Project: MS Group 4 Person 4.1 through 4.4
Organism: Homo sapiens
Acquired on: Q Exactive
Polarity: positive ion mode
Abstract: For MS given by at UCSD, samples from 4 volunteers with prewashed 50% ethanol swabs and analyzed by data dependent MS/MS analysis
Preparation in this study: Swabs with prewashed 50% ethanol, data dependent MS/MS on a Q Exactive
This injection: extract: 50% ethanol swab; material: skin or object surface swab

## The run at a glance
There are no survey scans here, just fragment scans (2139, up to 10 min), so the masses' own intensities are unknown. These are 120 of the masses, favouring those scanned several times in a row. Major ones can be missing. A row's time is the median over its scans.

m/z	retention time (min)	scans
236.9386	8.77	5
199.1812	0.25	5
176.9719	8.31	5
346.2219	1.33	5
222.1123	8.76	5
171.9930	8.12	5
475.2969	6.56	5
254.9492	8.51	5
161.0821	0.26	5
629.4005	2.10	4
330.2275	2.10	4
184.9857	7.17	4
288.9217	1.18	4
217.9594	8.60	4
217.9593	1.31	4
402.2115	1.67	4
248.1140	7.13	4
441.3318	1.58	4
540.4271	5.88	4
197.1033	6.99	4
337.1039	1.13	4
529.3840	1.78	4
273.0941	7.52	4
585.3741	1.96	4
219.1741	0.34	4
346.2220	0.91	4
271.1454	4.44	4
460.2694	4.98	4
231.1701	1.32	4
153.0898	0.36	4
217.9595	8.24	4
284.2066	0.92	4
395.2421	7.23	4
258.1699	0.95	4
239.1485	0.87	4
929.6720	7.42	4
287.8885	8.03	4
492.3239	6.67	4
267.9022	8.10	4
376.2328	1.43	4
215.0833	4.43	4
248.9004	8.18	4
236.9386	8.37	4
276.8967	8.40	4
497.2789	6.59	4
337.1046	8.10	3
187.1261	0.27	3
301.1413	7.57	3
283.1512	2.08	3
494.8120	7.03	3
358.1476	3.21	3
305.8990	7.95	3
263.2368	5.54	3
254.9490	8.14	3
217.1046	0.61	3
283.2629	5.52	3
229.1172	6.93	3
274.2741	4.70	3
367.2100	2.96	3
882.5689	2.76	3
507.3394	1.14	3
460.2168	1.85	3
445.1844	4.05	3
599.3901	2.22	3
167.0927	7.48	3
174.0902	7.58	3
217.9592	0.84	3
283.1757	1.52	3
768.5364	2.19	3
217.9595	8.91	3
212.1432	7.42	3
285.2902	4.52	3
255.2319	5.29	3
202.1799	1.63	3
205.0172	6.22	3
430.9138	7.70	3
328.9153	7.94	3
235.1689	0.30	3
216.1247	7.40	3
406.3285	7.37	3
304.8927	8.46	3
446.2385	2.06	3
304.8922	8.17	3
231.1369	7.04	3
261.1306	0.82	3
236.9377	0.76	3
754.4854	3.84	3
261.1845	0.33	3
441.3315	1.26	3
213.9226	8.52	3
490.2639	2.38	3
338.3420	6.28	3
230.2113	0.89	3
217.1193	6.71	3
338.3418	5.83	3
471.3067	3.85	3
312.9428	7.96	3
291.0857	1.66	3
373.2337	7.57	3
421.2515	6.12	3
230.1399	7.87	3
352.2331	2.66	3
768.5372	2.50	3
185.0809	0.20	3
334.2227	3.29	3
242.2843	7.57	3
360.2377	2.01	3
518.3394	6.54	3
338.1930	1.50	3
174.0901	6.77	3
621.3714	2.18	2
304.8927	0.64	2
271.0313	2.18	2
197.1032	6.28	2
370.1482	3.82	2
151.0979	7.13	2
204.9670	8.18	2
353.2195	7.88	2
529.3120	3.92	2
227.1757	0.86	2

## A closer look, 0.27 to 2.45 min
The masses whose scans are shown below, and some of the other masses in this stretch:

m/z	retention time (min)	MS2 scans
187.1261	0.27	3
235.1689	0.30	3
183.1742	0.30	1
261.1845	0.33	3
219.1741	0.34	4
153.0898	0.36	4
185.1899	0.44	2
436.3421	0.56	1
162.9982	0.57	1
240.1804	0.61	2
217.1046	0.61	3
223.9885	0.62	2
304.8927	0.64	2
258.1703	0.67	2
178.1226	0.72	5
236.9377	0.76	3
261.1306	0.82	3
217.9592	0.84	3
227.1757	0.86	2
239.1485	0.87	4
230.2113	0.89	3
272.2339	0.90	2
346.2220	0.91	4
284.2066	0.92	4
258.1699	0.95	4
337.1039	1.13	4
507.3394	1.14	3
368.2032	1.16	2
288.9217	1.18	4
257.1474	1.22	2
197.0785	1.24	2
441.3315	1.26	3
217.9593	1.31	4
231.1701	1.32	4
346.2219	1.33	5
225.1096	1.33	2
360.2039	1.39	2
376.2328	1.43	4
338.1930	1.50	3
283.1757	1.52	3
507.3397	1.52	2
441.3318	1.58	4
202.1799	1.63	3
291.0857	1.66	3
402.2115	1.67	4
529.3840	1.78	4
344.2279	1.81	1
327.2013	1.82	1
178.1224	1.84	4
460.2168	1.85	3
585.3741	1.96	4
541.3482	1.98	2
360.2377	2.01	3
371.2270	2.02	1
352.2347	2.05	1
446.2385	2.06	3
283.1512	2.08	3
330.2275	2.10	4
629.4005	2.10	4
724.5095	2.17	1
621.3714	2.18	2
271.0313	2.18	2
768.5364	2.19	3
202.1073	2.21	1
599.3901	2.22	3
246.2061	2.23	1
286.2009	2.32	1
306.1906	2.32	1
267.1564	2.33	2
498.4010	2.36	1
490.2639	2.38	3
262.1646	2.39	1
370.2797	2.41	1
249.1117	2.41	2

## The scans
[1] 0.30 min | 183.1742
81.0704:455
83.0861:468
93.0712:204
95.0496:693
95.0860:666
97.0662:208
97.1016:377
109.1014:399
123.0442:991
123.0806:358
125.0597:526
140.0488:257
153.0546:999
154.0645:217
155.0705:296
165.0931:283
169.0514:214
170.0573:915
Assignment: C12H23O+; most likely C12H22O as [M+H]+. No structure assigned. Much of the strong signal is not assigned to this ion.

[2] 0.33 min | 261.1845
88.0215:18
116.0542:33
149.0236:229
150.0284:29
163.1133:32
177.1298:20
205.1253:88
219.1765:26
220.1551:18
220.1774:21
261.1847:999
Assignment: Ion formula probably C17H25O2+. This spectrum alone may not be enough to confirm it.

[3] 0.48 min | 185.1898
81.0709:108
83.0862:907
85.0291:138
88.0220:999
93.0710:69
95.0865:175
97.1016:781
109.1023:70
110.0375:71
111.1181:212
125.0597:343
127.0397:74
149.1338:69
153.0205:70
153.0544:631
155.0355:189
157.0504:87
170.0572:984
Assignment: C12H25O+; most likely C12H24O as [M+H]+. No structure assigned. Much of the strong signal is not assigned to this ion.

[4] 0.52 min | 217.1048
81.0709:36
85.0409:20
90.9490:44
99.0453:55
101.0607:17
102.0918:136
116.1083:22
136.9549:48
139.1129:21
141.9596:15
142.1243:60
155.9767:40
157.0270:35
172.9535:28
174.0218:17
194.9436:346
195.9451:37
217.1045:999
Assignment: Likely inorganic or metal-containing ion. A better scan would help confirm this. Confidence 0.78.

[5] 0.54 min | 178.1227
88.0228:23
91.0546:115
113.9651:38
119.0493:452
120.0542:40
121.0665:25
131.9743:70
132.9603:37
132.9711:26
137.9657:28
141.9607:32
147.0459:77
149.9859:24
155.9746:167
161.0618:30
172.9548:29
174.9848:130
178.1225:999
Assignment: Ion formula probably C11H16NO+. Confidence 0.87.
Peak formulas, by exact mass: 91.0546 C7H7+ loss of C4H9NO; 119.0493 C8H7O+ loss of C3H9N; 178.1225 precursor

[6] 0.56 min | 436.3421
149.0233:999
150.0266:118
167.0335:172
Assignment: C26H46NO4+; most likely C26H42O4 as [M+NH4]+. No structure assigned. Confidence 0.84. Likely class: Benzene and substituted derivatives.
Peak formulas, by exact mass: 149.0233 C8H5O3+; 167.0335 C8H7O4+
Structure candidates for C26H42O4 [M+NH4]+, most likely first: Dinonyl phthalate, CCCCCCCCCOC(=O)c1ccccc1C(=O)OCCCCCCCCC (0.10); dinonan-2-yl benzene-1,3-dicarboxylate, CCCCCCCC(C)OC(=O)c1cccc(C(=O)OC(C)CCCCCCC)c1 (0.03); Di(2,6-dimethyl-4-heptyl) phthalate, CC(C)CC(CC(C)C)OC(=O)c1ccccc1C(=O)OC(CC(C)C)CC(C)C (0.03); other (0.84)

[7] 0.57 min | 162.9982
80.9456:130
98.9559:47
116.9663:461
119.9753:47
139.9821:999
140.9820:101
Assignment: Likely inorganic or metal-containing ion. Confidence 0.80.

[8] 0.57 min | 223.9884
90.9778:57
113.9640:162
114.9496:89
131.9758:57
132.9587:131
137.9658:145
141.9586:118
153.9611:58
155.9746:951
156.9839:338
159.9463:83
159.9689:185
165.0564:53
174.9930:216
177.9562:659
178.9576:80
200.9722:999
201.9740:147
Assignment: Likely inorganic or metal-containing ion. Confidence 0.80.

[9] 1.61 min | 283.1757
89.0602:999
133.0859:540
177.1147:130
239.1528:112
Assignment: [M+H]+, C12H26O7, OCCOCCOCCOCCOCCOCCO, Hexaethylene glycol [level 2] Isomers are not excluded. Belongs to Organic oxygen compounds / Organooxygen compounds.
Peak formulas, by exact mass: 89.0602 C4H9O2+ from *CCOCCO; 133.0859 C6H13O3+ from *CCOCCOCCO

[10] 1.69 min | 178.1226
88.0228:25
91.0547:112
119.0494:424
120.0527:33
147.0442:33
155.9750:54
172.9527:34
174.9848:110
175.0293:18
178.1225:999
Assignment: Composition C11H16NO+; not identified further. Confidence 1.00.
Peak formulas, by exact mass: 91.0547 C7H7+ loss of C4H9NO; 119.0494 C8H7O+ loss of C3H9N; 178.1225 precursor

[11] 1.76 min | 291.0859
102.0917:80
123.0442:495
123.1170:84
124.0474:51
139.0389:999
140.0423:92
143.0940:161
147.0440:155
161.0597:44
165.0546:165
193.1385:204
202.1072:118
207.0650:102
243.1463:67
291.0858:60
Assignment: [M+H]+ of C15H14O6. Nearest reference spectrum epicatechin, Oc1cc(O)c2c(c1)OC(c1ccc(O)c(O)c1)C(O)C2; the fit is partial, so an isomer is as likely. The isomer 3`,4,4`,5,7-Pentahydroxyflavan (Oc1cc(O)c2c(c1)OC(c1ccc(O)c(O)c1)CC2O) fits about as well. (Phenylpropanoids and polyketides > Flavonoids).
Peak formulas, by exact mass: 123.0442 C7H7O2+ loss of C8H8O4; 139.0389 C7H7O3+ loss of C8H8O3; 147.0440 C9H7O2+ loss of C6H8O4; 161.0597 C10H9O2+ loss of C5H6O4; 165.0546 C9H9O3+ loss of C6H6O3; 207.0650 C11H11O4+ loss of C4H4O2; 291.0858 precursor

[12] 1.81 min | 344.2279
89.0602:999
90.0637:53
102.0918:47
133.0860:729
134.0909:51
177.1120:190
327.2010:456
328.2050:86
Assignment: Best structure, with high confidence: heptaethylene glycol, OCCOCCOCCOCCOCCOCCOCCO (C14H30O8, [M+NH4]+). Confidence 0.96. Likely class: Organooxygen compounds.
Peak formulas, by exact mass: 89.0602 C4H9O2+ from *CCOCCO; 133.0860 C6H13O3+ from *CCOCCOCCO; 177.1120 C8H17O4+ from *CCOCCOCCOCCO; 327.2010 C14H31O8+ loss of NH3
Structure candidates for C14H30O8 [M+NH4]+, most likely first: heptaethylene glycol, OCCOCCOCCOCCOCCOCCOCCO (0.96); other (0.04)

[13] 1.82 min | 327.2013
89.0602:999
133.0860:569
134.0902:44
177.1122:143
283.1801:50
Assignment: Appears at about the same time as scan 12, and the two masses fit one molecule, C14H30O8, as [M+NH4]+ there and [M+H]+ here. Best structure, with high confidence: heptaethylene glycol, OCCOCCOCCOCCOCCOCCOCCO (C14H30O8, [M+H]+). Confidence 0.97. Likely class: Organooxygen compounds.
Peak formulas, by exact mass: 89.0602 C4H9O2+ from *CCOCCO; 133.0860 C6H13O3+ from *CCOCCOCCO; 177.1122 C8H17O4+ from *CCOCCOCCOCCO
Structure candidates for C14H30O8 [M+H]+, most likely first: heptaethylene glycol, OCCOCCOCCOCCOCCOCCOCCO (0.97); other (0.03)

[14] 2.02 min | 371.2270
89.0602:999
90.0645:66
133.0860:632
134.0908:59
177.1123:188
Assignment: Best structure, with high confidence: Octaethylene glycol, OCCOCCOCCOCCOCCOCCOCCOCCO (C16H34O9, [M+H]+). Confidence 0.91. Likely class: Organooxygen compounds.
Peak formulas, by exact mass: 89.0602 C4H9O2+ from *CCOCCO; 133.0860 C6H13O3+ from *CCOCCOCCO; 177.1123 C8H17O4+ from *CCOCCOCCOCCO
Structure candidates for C16H34O9 [M+H]+, most likely first: Octaethylene glycol, OCCOCCOCCOCCOCCOCCOCCOCCO (0.91); other (0.09)

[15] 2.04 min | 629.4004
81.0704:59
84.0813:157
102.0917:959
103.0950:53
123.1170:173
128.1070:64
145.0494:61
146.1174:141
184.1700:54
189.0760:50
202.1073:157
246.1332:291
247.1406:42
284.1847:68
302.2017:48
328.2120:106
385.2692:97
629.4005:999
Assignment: Ion formula probably C32H57N2O10+. Confidence 0.60.
Peak formulas, by exact mass: 81.0704 C6H9+; 84.0813 C5H10N+; 102.0917 C5H12NO+; 128.1070 C7H14NO+; 145.0494 C6H9O4+; 146.1174 C7H16NO2+; 184.1700 C11H22NO+; 189.0760 C8H13O5+; 202.1073 C9H16NO4+; 246.1332 C11H20NO5+; 328.2120 C17H30NO5+; 385.2692 C20H37N2O5+; 629.4005 precursor
Structure candidates for C32H56N2O10 [M+H]+, most likely first: CC1(C)CC(OC(=O)CCC(=O)OCCOC(=O)CCC(=O)OC2CC(C)(C)N(CCO)C(C)(C)C2)CC(C)(C)N1CCO (in silico) (0.14); other (0.86)

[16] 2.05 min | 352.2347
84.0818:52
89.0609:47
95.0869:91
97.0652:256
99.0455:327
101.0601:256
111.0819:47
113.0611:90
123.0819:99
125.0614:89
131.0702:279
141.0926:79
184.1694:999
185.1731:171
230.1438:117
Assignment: By mass alone: 131.0702 C6H11O3+, 101.0601 C5H9O2+, 97.0652 C6H9O+.

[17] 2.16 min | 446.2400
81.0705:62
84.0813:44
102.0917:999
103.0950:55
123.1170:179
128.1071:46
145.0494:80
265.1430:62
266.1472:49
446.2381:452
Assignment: Ion formula probably C21H36NO9+. Confidence 0.52.
Peak formulas, by exact mass: 81.0705 C6H9+; 84.0813 C5H10N+; 102.0917 C5H12NO+; 128.1071 C7H14NO+; 145.0494 C6H9O4+; 446.2381 precursor
Structure candidates for C21H35NO9 [M+H]+, most likely first: CC1(C)CC(OC(=O)CCC(=O)OCCOC(=O)CCC(=O)O)CC(C)(C)N1CCO (in silico) (0.21); other (0.79)

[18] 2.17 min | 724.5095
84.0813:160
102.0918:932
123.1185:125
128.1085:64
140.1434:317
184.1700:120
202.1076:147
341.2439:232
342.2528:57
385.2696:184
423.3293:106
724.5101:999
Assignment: By mass alone: 140.1434 C9H18N+, 102.0918 C5H12NO+, 84.0813 C5H10N+.

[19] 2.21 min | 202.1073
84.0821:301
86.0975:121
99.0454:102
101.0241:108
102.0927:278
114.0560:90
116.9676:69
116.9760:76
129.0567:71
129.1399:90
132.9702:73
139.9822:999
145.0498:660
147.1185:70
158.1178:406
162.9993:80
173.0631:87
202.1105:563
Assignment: Precursor loses CO2 to 158.1178. By mass alone: 158.1178 C8H16NO2+, 145.0498 C6H9O4+, 101.0241 C4H5O3+.

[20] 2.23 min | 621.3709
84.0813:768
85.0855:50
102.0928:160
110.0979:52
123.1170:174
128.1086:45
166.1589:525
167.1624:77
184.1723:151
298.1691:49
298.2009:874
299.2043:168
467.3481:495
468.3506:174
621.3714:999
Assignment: By mass alone: 166.1589 C11H20N+, 84.0813 C5H10N+.

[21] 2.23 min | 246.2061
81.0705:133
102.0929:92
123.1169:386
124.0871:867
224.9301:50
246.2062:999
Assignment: No annotation.

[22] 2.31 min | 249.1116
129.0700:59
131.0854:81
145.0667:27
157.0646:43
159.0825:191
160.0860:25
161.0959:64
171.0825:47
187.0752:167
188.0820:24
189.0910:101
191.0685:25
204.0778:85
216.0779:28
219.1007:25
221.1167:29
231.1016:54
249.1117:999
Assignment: Composition C14H17O4+; not identified further. Confidence 1.00.
Peak formulas, by exact mass: 129.0700 C10H9+ loss of C4H8O4; 131.0854 C10H11+ loss of C4H6O4; 157.0646 C11H9O+ loss of C3H8O3; 161.0959 C11H13O+ loss of C3H4O3; 187.0752 C12H11O2+ loss of C2H6O2; 189.0910 C12H13O2+ loss of C2H4O2; 204.0778 C12H12O3+•; 216.0779 C13H12O3+•; 231.1016 C14H15O3+ loss of H2O; 249.1117 precursor

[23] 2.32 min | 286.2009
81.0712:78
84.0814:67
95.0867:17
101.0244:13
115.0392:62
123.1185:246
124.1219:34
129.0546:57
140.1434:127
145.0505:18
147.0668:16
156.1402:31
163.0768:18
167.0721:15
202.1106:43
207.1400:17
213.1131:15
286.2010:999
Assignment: Ion formula probably C15H28NO4+. Another ion of the same compound would help confirm this.

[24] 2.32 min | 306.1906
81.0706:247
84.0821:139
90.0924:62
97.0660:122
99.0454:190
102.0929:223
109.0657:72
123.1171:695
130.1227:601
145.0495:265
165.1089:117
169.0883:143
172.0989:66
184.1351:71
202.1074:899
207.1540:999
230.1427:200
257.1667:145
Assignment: By mass alone: 130.1227 C7H16NO+, 81.0706 C6H9+.

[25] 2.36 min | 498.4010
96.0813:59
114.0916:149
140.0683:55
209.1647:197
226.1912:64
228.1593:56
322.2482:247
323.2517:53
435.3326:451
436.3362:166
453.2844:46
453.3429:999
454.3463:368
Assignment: By mass alone: 114.0916 C6H12NO+, 96.0813 C6H10N+.

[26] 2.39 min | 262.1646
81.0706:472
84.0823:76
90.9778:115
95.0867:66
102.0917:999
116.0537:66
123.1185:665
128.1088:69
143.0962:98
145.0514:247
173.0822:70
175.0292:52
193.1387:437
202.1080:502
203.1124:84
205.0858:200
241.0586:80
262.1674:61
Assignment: Ion formula probably C12H24NO5+. This spectrum alone may not be enough to confirm it. Confidence 0.55.
Peak formulas, by exact mass: 81.0706 C6H9+ loss of C6H15NO5; 95.0867 C7H11+ loss of C5H13NO5; 102.0917 C5H12NO+ loss of C7H12O4; 173.0822 C8H13O4+ loss of C4H11NO; 202.1080 C9H16NO4+ loss of C3H8O; 262.1674 precursor

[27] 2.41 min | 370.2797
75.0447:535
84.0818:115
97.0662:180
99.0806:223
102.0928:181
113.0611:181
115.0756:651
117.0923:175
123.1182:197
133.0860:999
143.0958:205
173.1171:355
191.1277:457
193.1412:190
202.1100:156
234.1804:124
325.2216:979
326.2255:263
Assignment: C17H40NO7+; most likely C17H36O7 as [M+NH4]+. No structure assigned. Confidence 0.75.
Peak formulas, by exact mass: 75.0447 C3H7O2+; 99.0806 C6H11O+; 115.0756 C6H11O2+; 117.0923 C6H13O2+; 133.0860 C6H13O3+; 173.1171 C9H17O3+; 191.1277 C9H19O4+

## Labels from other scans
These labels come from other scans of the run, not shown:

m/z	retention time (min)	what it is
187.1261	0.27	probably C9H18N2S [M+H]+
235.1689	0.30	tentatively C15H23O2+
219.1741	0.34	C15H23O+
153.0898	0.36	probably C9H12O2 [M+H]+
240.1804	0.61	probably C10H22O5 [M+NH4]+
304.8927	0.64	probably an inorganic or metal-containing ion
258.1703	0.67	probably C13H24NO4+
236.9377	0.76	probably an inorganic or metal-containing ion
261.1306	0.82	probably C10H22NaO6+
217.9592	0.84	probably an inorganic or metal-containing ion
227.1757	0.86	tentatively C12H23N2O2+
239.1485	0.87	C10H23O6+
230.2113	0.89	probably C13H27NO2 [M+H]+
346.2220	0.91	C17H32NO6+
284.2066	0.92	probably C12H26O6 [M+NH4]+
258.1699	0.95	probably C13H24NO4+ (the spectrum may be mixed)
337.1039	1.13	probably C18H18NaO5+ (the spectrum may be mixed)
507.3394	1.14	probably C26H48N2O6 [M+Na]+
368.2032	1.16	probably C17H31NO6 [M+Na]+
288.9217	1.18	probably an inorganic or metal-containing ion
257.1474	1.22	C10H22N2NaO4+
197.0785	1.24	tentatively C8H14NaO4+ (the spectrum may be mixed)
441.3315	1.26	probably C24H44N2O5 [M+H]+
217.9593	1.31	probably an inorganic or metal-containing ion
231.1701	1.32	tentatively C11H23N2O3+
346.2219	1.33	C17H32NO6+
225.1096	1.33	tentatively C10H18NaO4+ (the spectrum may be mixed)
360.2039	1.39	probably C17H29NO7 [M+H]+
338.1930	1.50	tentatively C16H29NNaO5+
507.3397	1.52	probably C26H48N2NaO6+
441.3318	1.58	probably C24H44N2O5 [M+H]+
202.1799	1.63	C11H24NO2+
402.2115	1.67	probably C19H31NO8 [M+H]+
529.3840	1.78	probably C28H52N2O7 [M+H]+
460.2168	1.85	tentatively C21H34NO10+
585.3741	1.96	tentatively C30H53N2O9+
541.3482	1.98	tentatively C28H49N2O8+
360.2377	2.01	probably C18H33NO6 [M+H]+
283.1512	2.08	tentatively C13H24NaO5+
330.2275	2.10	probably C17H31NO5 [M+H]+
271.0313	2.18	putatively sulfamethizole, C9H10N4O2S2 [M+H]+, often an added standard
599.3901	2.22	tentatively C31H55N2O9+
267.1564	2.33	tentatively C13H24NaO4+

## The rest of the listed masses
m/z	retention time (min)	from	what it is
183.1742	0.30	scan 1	probably C12H22O [M+H]+ (the spectrum may be mixed)
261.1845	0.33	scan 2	tentatively C17H25O2+
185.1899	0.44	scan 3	probably C12H24O [M+H]+ (the spectrum may be mixed)
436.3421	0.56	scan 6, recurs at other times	probably C26H42O4 [M+NH4]+ (perhaps background, or a peak's tail)
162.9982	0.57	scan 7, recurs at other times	probably an inorganic or metal-containing ion (perhaps background, or a peak's tail)
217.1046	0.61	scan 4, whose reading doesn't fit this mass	unassigned
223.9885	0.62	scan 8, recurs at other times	probably an inorganic or metal-containing ion (perhaps background, or a peak's tail)
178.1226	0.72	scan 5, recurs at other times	tentatively C11H16NO+ (perhaps background, or a peak's tail)
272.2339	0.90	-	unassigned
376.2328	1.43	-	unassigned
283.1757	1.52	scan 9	putatively Hexaethylene glycol, C12H26O7 [M+H]+, usually a lab contaminant
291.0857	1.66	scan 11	tentatively epicatechin or an isomer, C15H14O6 [M+H]+
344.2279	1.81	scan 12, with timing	probably [M+NH4]+ of the molecule that gives 327.2013 (heptaethylene glycol), usually a lab contaminant
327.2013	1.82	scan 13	heptaethylene glycol, C14H30O8 [M+H]+, usually a lab contaminant
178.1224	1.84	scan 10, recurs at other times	C11H16NO+ (perhaps background, or a peak's tail)
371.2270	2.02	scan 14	Octaethylene glycol, C16H34O9 [M+H]+, usually a lab contaminant
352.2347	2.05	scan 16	unassigned
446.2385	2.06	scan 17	tentatively C21H36NO9+
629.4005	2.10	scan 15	tentatively C32H57N2O10+
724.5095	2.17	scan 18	unassigned
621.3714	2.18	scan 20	unassigned
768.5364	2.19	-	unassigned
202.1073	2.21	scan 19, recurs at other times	unassigned (perhaps background, or a peak's tail)
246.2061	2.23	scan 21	unassigned
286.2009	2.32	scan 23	tentatively C15H28NO4+
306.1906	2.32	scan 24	unassigned
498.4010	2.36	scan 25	unassigned
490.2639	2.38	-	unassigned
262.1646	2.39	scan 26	tentatively C12H24NO5+
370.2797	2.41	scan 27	probably C17H36O7 [M+NH4]+
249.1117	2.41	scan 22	C14H17O4+

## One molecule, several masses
- At 1.82 min, 2 masses probably come from one molecule, heptaethylene glycol (C14H30O8), usually a lab contaminant: 327.2013 [M+H]+ and 344.2279 [M+NH4]+.